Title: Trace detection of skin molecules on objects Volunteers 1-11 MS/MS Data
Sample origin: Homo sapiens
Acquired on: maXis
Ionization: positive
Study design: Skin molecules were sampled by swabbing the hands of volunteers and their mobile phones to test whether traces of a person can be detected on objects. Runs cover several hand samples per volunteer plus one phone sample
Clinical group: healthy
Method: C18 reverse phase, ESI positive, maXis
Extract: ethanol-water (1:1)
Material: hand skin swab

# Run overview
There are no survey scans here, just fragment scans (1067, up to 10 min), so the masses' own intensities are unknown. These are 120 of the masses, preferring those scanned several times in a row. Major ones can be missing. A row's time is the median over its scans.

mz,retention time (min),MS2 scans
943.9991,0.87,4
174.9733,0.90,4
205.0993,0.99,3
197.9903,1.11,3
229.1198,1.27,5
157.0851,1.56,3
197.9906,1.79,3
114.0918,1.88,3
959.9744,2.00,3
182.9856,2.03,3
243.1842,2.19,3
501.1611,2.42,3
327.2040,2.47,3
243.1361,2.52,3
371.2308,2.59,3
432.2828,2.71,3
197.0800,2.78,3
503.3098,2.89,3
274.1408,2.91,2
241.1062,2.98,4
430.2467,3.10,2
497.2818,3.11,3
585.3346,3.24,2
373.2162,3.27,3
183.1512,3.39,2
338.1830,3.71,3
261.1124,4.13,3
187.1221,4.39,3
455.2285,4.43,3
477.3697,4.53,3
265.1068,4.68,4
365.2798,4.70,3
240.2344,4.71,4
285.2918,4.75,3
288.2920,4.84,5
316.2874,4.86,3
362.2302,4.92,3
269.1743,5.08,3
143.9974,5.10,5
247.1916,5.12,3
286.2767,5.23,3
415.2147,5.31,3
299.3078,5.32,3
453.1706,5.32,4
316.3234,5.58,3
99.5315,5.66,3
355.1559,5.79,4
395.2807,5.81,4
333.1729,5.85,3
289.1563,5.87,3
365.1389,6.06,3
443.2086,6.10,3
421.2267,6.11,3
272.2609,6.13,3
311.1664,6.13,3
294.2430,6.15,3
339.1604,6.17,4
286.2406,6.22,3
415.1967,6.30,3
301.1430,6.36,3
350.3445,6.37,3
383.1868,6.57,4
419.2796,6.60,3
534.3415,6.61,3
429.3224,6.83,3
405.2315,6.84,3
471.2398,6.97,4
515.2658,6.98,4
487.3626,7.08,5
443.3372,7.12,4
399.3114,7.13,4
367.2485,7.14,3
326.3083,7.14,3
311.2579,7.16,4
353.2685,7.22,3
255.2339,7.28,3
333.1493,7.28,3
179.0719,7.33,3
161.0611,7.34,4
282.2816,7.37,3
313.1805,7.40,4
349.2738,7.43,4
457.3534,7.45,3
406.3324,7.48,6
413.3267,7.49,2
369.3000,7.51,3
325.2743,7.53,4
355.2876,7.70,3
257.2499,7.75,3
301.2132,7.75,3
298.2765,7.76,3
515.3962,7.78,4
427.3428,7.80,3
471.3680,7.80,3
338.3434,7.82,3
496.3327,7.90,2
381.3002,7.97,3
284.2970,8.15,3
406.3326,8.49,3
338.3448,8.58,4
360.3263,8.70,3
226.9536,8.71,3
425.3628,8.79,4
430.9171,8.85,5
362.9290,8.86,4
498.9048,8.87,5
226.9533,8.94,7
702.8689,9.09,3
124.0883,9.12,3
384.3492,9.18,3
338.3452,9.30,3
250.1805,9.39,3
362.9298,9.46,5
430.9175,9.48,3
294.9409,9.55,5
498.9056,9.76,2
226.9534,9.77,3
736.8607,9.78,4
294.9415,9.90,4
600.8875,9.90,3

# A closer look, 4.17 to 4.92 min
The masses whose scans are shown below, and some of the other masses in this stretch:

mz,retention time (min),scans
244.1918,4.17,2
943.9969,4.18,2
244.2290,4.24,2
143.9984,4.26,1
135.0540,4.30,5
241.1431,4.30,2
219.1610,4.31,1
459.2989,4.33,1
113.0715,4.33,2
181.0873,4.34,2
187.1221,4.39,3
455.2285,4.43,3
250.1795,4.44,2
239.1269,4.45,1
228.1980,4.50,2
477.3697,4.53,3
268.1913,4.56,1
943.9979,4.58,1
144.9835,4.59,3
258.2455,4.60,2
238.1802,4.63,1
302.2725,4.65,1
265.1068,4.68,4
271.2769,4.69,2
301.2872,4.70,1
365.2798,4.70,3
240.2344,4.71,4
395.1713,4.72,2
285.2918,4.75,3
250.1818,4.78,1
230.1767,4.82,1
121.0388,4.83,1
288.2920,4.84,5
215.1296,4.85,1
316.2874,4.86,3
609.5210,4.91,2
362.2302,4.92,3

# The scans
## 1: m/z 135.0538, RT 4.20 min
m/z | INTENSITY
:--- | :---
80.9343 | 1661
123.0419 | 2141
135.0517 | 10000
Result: Best ion formula, uncertain: C5H8N2NaO+. Another ion of the same compound would help confirm this.

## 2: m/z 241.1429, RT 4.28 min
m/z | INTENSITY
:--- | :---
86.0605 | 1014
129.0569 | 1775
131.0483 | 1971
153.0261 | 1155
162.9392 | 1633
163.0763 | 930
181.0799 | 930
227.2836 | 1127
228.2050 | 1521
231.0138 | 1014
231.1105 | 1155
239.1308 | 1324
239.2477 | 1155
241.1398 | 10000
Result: Composition C11H22NaO4+; not identified further. Another ion of the same compound would help confirm this.

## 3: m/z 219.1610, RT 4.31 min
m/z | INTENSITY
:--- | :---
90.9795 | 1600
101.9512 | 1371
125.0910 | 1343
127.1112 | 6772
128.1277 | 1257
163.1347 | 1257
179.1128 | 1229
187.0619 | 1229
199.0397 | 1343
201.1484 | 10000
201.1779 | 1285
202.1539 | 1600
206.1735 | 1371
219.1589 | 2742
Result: Tentatively the lipid MG 8:0 (C11H22O4, [M+H]+).

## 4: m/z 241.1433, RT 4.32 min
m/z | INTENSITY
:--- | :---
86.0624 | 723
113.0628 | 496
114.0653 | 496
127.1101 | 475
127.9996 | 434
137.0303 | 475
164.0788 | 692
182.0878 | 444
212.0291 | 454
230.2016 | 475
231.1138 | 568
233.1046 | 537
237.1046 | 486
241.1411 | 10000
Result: Comes out with scan 3, and the two masses fit one molecule, C11H22O4, as [M+H]+ there and [M+Na]+ here. So this ion is probably C11H22NaO4+.

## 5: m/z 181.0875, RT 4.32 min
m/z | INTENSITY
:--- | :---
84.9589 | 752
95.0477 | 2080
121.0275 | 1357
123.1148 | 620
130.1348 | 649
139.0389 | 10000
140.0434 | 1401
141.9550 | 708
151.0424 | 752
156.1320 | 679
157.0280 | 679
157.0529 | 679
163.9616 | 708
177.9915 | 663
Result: C10H13O3+; most likely C10H12O3 as [M+H]+. No structure assigned.
Peak formulas, by exact mass:
m/z 121.0275 C7H5O2+ (C3H8O lost)
m/z 139.0389 C7H7O3+ (C3H6 lost)
Candidates for C10H12O3 [M+H]+, with the chance of each:
Propylparaben, CCCOC(=O)c1ccc(O)cc1 0.44
Isopropylparaben, CC(C)OC(=O)c1ccc(O)cc1 0.09
not listed 0.47

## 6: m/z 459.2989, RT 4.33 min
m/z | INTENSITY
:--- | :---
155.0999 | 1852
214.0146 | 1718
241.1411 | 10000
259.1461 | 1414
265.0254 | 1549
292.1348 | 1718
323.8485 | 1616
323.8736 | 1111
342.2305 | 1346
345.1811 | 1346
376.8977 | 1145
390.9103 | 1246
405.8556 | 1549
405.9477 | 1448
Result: Comes out with scan 3, and the two masses fit one molecule, C11H22O4, as [M+H]+ there and [2M+Na]+ here. That would make the ion C22H44NaO8+.

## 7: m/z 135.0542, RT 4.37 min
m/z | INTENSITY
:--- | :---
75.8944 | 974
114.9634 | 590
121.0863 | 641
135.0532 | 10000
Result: Best ion formula, uncertain: C5H8N2NaO+. Another ion of the same compound would help confirm this.

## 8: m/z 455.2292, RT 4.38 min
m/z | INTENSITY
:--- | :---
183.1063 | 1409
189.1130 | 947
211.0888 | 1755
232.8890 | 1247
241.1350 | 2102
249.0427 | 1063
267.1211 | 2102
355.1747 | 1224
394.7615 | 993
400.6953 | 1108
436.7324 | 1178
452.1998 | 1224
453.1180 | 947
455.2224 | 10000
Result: Best ion formula, uncertain: C21H36NaO9+. Another ion of the same compound would help confirm this.

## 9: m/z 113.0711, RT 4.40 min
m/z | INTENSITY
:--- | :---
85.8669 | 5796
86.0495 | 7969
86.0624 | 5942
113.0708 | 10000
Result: Best ion formula, uncertain: C5H9N2O+. This scan alone may not settle the call.

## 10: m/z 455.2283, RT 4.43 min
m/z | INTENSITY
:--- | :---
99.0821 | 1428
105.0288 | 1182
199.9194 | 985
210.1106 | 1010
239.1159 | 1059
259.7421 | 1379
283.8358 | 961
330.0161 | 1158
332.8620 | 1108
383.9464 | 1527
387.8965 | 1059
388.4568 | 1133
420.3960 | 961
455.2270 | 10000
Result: Best ion formula, uncertain: C21H36NaO9+. Another ion of the same compound would help confirm this. Much of the strong signal is not assigned to this ion.

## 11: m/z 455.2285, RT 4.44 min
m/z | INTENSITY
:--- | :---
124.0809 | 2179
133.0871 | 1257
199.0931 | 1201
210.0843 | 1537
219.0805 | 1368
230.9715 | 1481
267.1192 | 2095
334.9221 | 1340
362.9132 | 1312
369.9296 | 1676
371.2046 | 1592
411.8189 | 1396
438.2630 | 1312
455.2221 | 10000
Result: Best ion formula, uncertain: C21H36NaO9+. Another ion of the same compound would help confirm this.

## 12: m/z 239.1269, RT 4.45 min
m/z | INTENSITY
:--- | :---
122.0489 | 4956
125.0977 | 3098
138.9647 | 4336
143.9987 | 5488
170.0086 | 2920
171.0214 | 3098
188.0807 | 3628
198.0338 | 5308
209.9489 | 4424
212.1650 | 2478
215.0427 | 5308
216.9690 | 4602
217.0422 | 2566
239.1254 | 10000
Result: Best ion formula, uncertain: C11H20NaO4+. Another ion of the same compound would help confirm this. Much of the strong signal is not assigned to this ion.

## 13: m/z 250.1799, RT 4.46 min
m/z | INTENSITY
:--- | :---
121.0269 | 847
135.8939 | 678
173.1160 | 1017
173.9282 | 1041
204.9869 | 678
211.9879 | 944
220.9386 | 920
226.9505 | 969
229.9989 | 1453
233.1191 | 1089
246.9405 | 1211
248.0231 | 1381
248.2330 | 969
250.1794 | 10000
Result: Best ion formula, uncertain: C13H25NNaO2+. Another ion of the same compound would help confirm this.

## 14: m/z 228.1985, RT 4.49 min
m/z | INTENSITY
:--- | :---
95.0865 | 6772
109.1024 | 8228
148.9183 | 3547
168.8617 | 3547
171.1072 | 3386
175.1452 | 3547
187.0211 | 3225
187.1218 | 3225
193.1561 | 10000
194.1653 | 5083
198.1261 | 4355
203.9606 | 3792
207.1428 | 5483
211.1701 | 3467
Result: Best ion formula, uncertain: C13H26NO2+. Much of the strong signal is not assigned to this ion.

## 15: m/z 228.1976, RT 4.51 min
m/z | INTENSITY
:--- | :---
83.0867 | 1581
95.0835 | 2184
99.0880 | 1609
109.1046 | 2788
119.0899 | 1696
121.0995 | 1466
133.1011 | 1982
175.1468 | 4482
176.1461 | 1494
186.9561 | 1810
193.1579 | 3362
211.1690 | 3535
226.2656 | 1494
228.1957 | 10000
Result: [M+H]+ of C13H25NO2; best candidate, uncertain: 1-(heptan-2-ylamino)cyclopentane-1-carboxylic acid, CCCCCC(C)NC1(C(=O)O)CCCC1. Much of the strong signal is not assigned to this ion.

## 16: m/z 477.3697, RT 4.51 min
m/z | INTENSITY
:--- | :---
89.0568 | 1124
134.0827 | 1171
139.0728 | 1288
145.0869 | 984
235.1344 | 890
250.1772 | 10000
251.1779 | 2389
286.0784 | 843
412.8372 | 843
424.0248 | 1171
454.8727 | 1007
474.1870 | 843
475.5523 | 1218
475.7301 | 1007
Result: Elutes with scan 15, and the two masses fit one molecule, C13H25NO2, as [M+H]+ there and [2M+Na]+ here. [2M+Na]+ of C13H25NO2; best candidate, uncertain: 1-(heptan-2-ylamino)cyclopentane-1-carboxylic acid, CCCCCC(C)NC1(C(=O)O)CCCC1. Another ion of the same compound would help confirm this.
Peak formulas, by exact mass:
m/z 134.0827 C8H10N2+•
m/z 139.0728 C6H12NaO2+
m/z 145.0869 C7H13O3+
m/z 250.1772 C13H25NNaO2+

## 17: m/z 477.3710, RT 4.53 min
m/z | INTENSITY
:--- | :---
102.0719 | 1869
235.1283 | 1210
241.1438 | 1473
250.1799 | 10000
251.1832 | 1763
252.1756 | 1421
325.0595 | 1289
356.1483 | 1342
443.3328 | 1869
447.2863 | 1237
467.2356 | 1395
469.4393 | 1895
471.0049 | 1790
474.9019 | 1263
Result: Appears at about the same time as scan 15, and the two masses fit one molecule, C13H25NO2, as [M+H]+ there and [2M+Na]+ here. So this ion is probably C26H50N2NaO4+.

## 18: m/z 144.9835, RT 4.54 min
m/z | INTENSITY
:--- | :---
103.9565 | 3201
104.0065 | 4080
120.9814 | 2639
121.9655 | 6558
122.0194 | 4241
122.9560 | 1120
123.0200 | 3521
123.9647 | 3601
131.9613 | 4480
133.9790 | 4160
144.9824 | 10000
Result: Best ion formula, uncertain: C2H7ClO3P+. This scan alone may not settle the call. Much of the strong signal is not assigned to this ion.

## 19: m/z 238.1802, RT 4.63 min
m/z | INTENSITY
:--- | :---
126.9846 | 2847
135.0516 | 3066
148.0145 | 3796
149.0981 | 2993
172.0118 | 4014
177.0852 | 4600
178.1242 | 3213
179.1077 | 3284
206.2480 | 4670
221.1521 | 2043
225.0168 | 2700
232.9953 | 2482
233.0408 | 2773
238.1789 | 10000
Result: Composition C12H25NNaO2+; not identified further. Another ion of the same compound would help confirm this. Much of the strong signal is not assigned to this ion.

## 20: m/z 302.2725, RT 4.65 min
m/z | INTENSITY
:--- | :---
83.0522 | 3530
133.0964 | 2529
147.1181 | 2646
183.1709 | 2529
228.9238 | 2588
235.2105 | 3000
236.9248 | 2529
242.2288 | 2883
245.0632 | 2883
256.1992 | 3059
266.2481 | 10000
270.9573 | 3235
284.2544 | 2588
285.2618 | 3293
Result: Best ion formula, uncertain: C17H36NO3+. Much of the strong signal is not assigned to this ion.

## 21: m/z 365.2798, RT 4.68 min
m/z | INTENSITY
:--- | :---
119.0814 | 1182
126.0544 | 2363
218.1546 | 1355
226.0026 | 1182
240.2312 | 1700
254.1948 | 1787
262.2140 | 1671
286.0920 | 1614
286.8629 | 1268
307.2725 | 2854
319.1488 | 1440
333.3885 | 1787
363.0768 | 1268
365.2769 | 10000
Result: Tentatively Lauramidopropyl betaine, CCCCCCCCCCCC(=O)NCCC[N+](C)(C)CC(=O)[O-] or a related isomer (C19H38N2O3, [M+Na]+).

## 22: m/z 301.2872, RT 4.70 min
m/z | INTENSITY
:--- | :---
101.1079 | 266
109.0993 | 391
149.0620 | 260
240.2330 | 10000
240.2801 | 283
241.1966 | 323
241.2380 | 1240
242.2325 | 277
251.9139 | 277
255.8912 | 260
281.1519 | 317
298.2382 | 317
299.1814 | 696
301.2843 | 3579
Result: C17H37N2O2+; most likely C17H36N2O2 as [M+H]+. No structure assigned. This scan alone may not settle the call.
Peak formulas, by exact mass:
m/z 240.2330 C15H30NO+ (C2H7NO lost)
m/z 301.2843 C17H37N2O2+ (precursor)
Candidates, with the chance of each:
lauramidopropyl dimethylamine oxide, CCCCCCCCCCCC(=O)NCCC[N+](C)(C)[O-] as [M+H]+ 0.24
N-[3-(2-hydroxyethylamino)propyl]dodecanamide, CCCCCCCCCCCC(=O)NCCCNCCO as [M+H]+ 0.05
3-(dodecanoylamino)propyl-hydroxy-dimethylazanium, CCCCCCCCCCCC(=O)NCCC[N+](C)(C)O as [M]+ 0.05
N-[2-(2-hydroxyethylamino)ethyl]tridecanamide, CCCCCCCCCCCCC(=O)NCCNCCO as [M+H]+ 0.04
N-[3-(2-aminoethoxy)propyl]dodecanamide, CCCCCCCCCCCC(=O)NCCCOCCN as [M+H]+ 0.04
not listed 0.58

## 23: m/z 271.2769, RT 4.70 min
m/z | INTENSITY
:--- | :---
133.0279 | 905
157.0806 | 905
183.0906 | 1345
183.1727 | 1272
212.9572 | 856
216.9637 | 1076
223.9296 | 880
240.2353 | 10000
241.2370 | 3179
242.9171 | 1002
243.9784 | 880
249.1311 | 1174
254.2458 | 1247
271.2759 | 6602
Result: Best ion formula, uncertain: C16H35N2O+. Much of the strong signal is not assigned to this ion.

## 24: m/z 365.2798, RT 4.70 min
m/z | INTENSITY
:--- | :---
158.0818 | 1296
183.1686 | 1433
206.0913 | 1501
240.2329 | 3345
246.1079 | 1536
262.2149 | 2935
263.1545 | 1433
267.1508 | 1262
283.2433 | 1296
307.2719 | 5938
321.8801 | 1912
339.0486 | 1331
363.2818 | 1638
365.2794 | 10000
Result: Tentatively Lauramidopropyl betaine, CCCCCCCCCCCC(=O)NCCC[N+](C)(C)CC(=O)[O-] or a related isomer (C19H38N2O3, [M+Na]+).

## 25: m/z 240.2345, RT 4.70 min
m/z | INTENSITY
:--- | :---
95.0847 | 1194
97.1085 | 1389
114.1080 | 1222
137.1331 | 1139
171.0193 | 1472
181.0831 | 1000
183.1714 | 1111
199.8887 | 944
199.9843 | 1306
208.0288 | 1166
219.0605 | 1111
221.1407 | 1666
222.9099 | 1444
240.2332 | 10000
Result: Best ion formula, uncertain: C15H30NO+. May be an in-source fragment.

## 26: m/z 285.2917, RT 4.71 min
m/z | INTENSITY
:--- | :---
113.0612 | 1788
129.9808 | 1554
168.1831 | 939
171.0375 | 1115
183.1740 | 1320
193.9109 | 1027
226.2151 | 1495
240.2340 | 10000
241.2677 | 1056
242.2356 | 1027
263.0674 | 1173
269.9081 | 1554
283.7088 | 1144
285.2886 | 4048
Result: Best ion formula, uncertain: C17H37N2O+. This scan alone may not settle the call.

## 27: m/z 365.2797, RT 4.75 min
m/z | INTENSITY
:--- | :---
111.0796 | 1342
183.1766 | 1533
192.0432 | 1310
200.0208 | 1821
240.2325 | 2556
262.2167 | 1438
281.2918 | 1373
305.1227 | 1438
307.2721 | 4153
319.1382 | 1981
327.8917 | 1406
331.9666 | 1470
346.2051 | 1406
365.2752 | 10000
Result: Tentatively Lauramidopropyl betaine, CCCCCCCCCCCC(=O)NCCC[N+](C)(C)CC(=O)[O-] or a related isomer (C19H38N2O3, [M+Na]+).

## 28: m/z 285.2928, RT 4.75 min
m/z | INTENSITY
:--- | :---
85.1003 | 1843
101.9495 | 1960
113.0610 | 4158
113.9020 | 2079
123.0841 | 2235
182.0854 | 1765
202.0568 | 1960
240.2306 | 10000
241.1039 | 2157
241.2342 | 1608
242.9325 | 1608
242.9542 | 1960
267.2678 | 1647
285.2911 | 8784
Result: C17H37N2O+; most likely C17H36N2O as [M+H]+. No structure assigned. Much of the strong signal is not assigned to this ion.

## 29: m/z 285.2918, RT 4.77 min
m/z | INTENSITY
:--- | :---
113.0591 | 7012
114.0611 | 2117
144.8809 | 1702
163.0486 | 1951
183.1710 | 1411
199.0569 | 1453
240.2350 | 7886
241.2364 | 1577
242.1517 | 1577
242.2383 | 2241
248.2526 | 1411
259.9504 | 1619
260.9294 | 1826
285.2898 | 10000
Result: Best ion formula, uncertain: C17H37N2O+. This scan alone may not settle the call. Much of the strong signal is not assigned to this ion.

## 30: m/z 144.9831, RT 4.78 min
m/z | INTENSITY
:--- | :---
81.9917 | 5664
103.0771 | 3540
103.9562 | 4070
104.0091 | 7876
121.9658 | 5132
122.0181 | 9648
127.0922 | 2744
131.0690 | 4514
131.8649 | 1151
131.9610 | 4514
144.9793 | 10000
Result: Reads as iron adduct ion (FeC3H7NO2+).

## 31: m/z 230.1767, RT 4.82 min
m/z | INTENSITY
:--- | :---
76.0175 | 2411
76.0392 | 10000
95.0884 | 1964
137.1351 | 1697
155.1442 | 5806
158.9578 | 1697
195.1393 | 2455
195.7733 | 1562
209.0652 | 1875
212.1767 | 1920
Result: Best ion formula, uncertain: C12H24NO3+. This scan alone may not settle the call.

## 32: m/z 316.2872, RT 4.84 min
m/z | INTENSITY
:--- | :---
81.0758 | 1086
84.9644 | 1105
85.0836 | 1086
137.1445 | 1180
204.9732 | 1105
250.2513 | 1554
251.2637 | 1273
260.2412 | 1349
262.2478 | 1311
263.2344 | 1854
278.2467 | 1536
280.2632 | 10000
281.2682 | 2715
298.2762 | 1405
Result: Composition C18H38NO3+; not identified further. This scan alone may not settle the call.

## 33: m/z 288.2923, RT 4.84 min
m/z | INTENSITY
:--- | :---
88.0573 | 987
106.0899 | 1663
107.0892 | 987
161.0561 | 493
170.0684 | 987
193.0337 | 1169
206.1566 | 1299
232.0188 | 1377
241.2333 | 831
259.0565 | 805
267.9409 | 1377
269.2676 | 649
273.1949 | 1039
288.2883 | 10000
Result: Best ion formula, uncertain: C17H38NO2+.

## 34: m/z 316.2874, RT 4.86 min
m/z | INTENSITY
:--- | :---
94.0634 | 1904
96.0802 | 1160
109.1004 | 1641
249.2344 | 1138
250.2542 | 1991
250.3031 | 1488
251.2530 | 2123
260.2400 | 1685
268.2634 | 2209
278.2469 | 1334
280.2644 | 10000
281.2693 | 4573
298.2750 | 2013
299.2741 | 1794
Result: Composition C18H38NO3+; not identified further.
Peak formulas, by exact mass:
m/z 96.0802 C6H10N+
m/z 109.1004 C8H13+
m/z 250.2542 C17H32N+
m/z 268.2634 C17H34NO+ (CH4O2 lost)
m/z 280.2644 C18H34NO+ (2 H2O lost)
m/z 298.2750 C18H36NO2+ (H2O lost)

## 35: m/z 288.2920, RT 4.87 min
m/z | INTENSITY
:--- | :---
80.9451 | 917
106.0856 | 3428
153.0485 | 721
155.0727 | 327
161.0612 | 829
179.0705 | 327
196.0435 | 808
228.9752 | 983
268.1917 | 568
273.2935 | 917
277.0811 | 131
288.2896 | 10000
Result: Composition C17H38NO2+; not identified further.

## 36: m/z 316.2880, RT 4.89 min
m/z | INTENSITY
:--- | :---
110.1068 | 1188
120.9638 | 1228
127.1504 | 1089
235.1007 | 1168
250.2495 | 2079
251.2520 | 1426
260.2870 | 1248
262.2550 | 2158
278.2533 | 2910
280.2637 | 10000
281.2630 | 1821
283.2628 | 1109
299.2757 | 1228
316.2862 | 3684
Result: Best ion formula, uncertain: C18H38NO3+.

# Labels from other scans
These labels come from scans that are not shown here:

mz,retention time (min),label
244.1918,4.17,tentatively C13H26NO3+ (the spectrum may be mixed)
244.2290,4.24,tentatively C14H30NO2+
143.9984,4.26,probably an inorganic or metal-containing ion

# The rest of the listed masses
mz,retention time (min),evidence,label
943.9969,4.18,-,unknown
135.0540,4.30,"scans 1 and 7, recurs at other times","tentatively C5H8N2NaO+ (perhaps background, or a peak's tail)"
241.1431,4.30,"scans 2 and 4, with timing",probably [M+Na]+ of the molecule that gives 219.1610 (tentatively MG 8:0)
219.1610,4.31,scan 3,"tentatively MG 8:0, C11H22O4 [M+H]+"
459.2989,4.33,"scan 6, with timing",probably [2M+Na]+ of the molecule that gives 219.1610 (tentatively MG 8:0)
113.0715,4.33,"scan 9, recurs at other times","tentatively C5H9N2O+ (perhaps background, or a peak's tail)"
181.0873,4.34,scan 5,probably C10H12O3 [M+H]+
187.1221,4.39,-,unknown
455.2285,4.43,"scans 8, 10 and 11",tentatively C21H36NaO9+
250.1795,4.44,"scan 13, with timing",probably [M+Na]+ of the molecule that gives 228.1980 (C13H25NO2)
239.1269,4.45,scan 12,tentatively C11H20NaO4+ (the spectrum may be mixed)
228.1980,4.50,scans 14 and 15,"tentatively 1-(heptan-2-ylamino)cyclopentane-1-carboxylic acid, C13H25NO2 [M+H]+ (the spectrum may be mixed)"
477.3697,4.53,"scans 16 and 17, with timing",probably [2M+Na]+ of the molecule that gives 228.1980 (C13H25NO2)
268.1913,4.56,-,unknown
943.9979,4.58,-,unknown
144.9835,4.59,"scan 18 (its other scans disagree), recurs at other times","tentatively C2H7ClO3P+ (the spectrum may be mixed) (perhaps background, or a peak's tail)"
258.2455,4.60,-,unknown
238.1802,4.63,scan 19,probably C12H25NNaO2+ (the spectrum may be mixed)
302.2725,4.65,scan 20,tentatively C17H36NO3+ (the spectrum may be mixed)
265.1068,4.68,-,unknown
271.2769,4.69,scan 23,tentatively C16H35N2O+ (the spectrum may be mixed)
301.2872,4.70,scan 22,probably C17H36N2O2 [M+H]+
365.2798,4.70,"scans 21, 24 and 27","tentatively Lauramidopropyl betaine or an isomer, C19H38N2O3 [M+Na]+, usually a lab contaminant"
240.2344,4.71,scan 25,tentatively C15H30NO+
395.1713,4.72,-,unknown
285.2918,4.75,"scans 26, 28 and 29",probably C17H36N2O [M+H]+ (the spectrum may be mixed)
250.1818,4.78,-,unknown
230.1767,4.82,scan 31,tentatively C12H24NO3+
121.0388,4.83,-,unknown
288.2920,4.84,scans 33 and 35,tentatively C17H38NO2+
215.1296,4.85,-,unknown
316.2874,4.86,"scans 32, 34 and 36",probably C18H38NO3+
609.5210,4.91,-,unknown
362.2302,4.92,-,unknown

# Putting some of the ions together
- At 4.31 min, 3 masses probably come from one molecule, tentatively MG 8:0 (C11H22O4): 219.1610 [M+H]+, 241.1431 [M+Na]+ and 459.2989 [2M+Na]+.
- At 4.50 min, 3 masses probably come from one molecule, tentatively 1-(heptan-2-ylamino)cyclopentane-1-carboxylic acid (C13H25NO2): 228.1980 [M+H]+, 250.1795 [M+Na]+ and 477.3697 [2M+Na]+.